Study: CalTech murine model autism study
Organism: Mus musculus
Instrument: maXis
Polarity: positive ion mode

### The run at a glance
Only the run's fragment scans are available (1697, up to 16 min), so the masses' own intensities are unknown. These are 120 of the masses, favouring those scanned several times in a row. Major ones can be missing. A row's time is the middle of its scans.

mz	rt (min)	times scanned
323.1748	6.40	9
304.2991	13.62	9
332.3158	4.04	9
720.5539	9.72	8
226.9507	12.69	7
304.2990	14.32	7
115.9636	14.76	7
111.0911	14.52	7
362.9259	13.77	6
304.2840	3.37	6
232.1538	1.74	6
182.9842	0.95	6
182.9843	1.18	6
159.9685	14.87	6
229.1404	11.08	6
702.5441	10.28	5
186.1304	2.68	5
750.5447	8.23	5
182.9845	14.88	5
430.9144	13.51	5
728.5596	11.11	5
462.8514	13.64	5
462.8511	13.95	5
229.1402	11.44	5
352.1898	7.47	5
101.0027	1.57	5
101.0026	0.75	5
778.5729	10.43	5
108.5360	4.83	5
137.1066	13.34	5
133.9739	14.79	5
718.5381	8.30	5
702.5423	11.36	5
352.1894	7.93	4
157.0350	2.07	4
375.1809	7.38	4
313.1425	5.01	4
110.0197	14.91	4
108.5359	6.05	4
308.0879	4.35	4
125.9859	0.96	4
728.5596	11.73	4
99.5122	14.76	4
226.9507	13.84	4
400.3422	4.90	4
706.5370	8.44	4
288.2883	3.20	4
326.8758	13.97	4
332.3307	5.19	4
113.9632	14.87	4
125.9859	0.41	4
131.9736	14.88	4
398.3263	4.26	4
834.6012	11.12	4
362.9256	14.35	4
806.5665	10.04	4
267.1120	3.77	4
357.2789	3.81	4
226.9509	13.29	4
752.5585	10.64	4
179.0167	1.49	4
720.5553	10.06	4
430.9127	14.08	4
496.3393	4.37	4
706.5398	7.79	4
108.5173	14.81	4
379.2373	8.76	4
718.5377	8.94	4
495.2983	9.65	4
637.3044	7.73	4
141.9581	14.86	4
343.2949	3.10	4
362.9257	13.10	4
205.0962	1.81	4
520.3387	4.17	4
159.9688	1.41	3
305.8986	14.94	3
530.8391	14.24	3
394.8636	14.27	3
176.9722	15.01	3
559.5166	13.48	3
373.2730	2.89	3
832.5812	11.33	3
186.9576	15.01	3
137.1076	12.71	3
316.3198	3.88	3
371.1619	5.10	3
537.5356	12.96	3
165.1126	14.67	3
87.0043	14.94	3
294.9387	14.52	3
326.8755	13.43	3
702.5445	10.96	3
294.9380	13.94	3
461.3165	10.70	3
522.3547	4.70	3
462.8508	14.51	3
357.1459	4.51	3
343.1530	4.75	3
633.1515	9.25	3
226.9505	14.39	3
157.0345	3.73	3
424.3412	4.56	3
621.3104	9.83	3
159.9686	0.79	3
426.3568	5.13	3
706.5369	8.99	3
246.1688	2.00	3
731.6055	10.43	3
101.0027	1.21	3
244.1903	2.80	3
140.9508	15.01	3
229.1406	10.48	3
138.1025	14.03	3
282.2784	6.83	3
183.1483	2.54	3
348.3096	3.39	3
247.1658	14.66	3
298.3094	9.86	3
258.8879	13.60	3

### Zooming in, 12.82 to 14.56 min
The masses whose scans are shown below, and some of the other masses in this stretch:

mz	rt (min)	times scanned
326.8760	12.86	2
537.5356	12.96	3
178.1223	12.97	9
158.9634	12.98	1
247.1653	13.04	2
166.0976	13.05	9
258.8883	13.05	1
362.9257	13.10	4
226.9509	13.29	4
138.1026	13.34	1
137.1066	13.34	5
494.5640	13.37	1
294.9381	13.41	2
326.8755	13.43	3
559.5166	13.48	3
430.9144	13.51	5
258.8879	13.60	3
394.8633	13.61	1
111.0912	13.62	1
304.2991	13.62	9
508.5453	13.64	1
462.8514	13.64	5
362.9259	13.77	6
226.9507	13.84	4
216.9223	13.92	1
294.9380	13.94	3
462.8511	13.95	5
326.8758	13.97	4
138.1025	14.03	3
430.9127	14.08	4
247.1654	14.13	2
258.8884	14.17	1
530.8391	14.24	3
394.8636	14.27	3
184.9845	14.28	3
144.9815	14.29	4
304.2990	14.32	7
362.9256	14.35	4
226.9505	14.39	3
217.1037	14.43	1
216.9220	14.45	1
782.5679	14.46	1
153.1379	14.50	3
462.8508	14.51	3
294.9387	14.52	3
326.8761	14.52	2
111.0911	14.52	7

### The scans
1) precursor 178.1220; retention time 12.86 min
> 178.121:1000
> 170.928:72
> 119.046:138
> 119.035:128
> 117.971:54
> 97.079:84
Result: Best ion formula, uncertain: C11H16NO+.

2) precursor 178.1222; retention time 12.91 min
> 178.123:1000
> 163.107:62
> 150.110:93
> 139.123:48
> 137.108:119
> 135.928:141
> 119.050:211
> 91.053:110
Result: Composition C11H16NO+; not identified further. A better scan would help confirm this.

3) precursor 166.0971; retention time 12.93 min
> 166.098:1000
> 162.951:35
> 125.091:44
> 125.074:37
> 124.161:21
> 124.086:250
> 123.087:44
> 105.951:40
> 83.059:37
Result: Best ion formula, uncertain: C8H12N3O+. A better scan would help confirm this.
Assigned peaks:
- 166.098 C8H12N3O+ (precursor)
- 124.086 C6H10N3+

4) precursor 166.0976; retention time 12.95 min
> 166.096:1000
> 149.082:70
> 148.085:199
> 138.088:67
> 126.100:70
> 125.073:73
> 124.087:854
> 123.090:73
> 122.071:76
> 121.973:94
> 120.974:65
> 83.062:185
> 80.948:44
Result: Best ion formula, uncertain: C8H12N3O+. A better scan would help confirm this.
Ranked candidates for C8H11N3O [M+H]+:
- CC(=O)Nc1cnc(C)nc1C (in silico) (4%)
- N-(2,5-dimethylpyrimidin-4-yl)acetamide, CC(=O)Nc1nc(C)ncc1C (in silico) (4%)
- N-(4,6-dimethylpyrimidin-2-yl)acetamide, CC(=O)Nc1nc(C)cc(C)n1 (3%)
- 1-(4,6-dimethyl-1,3,5-triazin-2-yl)propan-2-one, CC(=O)Cc1nc(C)nc(C)n1 (3%)
- something else (86%)
Assigned peaks:
- 166.096 C8H12N3O+ (precursor)
- 124.087 C6H10N3+
- 122.071 C6H8N3+

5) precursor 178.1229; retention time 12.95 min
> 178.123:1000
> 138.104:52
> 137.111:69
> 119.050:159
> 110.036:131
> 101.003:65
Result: Best ion formula, uncertain: C11H16NO+.

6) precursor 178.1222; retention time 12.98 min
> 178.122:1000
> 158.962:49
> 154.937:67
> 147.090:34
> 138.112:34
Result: Composition C11H16NO+; not identified further. A better scan would help confirm this.

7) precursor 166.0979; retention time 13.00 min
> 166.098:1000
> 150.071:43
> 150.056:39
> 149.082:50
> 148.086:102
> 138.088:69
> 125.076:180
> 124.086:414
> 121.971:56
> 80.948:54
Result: C8H12N3O+; most likely C8H11N3O as [M+H]+. No structure assigned. A better scan would help confirm this.
Ranked candidates for C8H11N3O [M+H]+:
- N-(4,6-dimethylpyrimidin-2-yl)acetamide, CC(=O)Nc1nc(C)cc(C)n1 (28%)
- N-(2,4-diaminophenyl)acetamide, CC(=O)Nc1ccc(N)cc1N (4%)
- something else (68%)
Assigned peaks:
- 166.098 C8H12N3O+ (precursor)
- 148.086 C8H10N3+
- 124.086 C6H10N3+

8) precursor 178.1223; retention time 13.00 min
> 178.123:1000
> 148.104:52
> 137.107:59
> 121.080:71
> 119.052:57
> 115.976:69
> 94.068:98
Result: Composition C11H16NO+; not identified further. A better scan would help confirm this.

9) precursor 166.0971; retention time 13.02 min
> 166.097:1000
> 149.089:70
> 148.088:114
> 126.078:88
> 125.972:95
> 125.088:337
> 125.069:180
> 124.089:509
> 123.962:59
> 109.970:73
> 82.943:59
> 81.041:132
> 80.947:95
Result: Best ion formula, uncertain: C8H12N3O+. A better scan would help confirm this.

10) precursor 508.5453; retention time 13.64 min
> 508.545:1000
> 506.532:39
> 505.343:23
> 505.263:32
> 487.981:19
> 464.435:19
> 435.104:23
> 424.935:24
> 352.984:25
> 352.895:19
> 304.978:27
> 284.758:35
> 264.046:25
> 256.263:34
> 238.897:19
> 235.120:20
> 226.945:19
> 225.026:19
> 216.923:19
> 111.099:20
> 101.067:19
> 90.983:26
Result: Best ion formula, uncertain: C34H70NO+.

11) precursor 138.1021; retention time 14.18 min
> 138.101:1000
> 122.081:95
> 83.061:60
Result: Best ion formula, uncertain: C7H12N3+. A better scan would help confirm this.

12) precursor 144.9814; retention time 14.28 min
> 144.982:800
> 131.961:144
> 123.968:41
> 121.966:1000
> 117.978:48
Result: Reads as inorganic or metal-containing ion.

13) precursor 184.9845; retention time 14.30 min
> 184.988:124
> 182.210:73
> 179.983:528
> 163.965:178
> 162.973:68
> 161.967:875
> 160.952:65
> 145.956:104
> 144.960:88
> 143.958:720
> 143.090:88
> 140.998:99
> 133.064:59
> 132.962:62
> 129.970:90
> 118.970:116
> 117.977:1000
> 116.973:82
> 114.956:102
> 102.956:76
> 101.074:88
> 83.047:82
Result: Reads as inorganic or metal-containing ion.

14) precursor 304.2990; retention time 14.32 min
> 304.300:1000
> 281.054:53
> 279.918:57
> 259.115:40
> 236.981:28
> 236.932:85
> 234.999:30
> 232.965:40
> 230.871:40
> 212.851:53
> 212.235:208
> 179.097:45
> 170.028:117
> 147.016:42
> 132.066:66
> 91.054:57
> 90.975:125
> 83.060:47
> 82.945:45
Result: Composition C21H38N+; not identified further.

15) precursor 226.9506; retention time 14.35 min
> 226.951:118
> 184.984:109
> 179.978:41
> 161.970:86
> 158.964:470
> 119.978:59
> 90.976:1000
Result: Reads as salt cluster ion.

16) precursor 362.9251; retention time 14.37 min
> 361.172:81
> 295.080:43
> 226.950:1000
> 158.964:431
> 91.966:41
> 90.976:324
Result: Reads as salt cluster ion.

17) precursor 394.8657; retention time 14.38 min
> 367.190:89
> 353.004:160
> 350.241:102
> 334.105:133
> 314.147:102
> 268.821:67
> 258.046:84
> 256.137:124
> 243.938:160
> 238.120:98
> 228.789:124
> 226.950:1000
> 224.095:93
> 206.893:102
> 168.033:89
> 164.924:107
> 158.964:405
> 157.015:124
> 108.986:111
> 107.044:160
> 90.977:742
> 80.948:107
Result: Reads as inorganic or metal-containing ion. A better scan would help confirm this.

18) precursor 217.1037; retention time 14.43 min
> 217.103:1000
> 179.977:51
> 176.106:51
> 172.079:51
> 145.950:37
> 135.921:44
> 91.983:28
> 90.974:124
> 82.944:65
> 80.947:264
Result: Reads as inorganic or metal-containing ion.

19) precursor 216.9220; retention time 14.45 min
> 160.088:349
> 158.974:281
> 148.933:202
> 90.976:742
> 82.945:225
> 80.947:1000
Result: Reads as inorganic or metal-containing ion.

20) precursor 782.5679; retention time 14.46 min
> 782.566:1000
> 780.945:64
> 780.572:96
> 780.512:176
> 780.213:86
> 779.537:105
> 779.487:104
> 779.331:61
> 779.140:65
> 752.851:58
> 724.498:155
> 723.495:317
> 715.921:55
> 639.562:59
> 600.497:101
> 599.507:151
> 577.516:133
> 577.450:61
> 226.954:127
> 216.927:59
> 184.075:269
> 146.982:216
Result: Probably PC O-34:2;O, C42H82NO8P, as [M+Na]+.

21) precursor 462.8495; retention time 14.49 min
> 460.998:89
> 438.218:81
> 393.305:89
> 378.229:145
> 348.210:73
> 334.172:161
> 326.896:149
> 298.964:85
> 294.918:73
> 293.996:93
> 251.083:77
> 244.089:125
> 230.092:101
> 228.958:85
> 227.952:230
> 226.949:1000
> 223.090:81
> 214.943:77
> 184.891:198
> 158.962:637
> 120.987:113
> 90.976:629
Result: Reads as inorganic or metal-containing ion. A better scan would help confirm this.

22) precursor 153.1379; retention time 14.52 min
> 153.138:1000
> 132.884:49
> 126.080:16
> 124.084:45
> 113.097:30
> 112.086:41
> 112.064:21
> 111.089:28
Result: Best ion formula, uncertain: C9H17N2+. A better scan would help confirm this.

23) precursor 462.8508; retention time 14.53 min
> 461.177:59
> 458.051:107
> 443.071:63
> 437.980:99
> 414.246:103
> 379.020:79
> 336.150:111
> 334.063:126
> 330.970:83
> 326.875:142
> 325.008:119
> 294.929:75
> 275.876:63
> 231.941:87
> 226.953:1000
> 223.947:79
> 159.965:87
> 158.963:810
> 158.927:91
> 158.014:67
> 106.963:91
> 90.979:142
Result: Reads as inorganic or metal-containing ion. A better scan would help confirm this.

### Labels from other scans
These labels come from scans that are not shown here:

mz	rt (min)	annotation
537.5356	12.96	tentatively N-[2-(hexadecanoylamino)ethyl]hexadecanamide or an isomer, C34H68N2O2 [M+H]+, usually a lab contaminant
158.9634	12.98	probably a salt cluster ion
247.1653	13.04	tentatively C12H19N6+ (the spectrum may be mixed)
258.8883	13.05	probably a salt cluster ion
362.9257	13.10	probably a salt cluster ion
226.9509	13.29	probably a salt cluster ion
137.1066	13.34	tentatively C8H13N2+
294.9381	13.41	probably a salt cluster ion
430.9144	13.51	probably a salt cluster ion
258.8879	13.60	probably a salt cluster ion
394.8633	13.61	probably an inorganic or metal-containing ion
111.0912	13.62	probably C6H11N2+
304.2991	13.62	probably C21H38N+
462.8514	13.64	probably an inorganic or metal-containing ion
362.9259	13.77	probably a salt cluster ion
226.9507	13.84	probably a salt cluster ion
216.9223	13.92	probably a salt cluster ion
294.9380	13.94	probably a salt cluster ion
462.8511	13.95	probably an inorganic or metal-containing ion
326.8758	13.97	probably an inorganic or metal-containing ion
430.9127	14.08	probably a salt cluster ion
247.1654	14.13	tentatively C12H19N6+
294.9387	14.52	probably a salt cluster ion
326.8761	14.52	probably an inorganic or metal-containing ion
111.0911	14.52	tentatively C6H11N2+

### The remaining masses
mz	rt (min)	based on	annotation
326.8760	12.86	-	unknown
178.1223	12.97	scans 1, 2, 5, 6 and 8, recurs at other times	tentatively C11H16NO+ (perhaps background, or a peak's tail)
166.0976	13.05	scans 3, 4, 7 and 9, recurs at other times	probably C8H11N3O [M+H]+ (perhaps background, or a peak's tail)
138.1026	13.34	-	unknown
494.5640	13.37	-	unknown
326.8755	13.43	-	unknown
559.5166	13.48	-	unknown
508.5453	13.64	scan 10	tentatively C34H70NO+
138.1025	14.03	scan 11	tentatively C7H12N3+
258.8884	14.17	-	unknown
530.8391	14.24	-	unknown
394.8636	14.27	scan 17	probably an inorganic or metal-containing ion
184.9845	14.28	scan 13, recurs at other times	probably an inorganic or metal-containing ion (perhaps background, or a peak's tail)
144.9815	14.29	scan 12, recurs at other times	probably an inorganic or metal-containing ion (perhaps background, or a peak's tail)
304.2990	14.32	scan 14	probably C21H38N+
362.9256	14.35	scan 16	probably a salt cluster ion
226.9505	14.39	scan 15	probably a salt cluster ion
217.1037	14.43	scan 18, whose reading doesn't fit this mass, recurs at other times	unknown (perhaps background, or a peak's tail)
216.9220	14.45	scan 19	probably an inorganic or metal-containing ion
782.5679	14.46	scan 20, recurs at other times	likely PC O-34:2;O, C42H82NO8P [M+Na]+ (perhaps background, or a peak's tail)
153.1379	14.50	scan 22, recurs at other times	tentatively C9H17N2+ (perhaps background, or a peak's tail)
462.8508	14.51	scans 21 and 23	probably an inorganic or metal-containing ion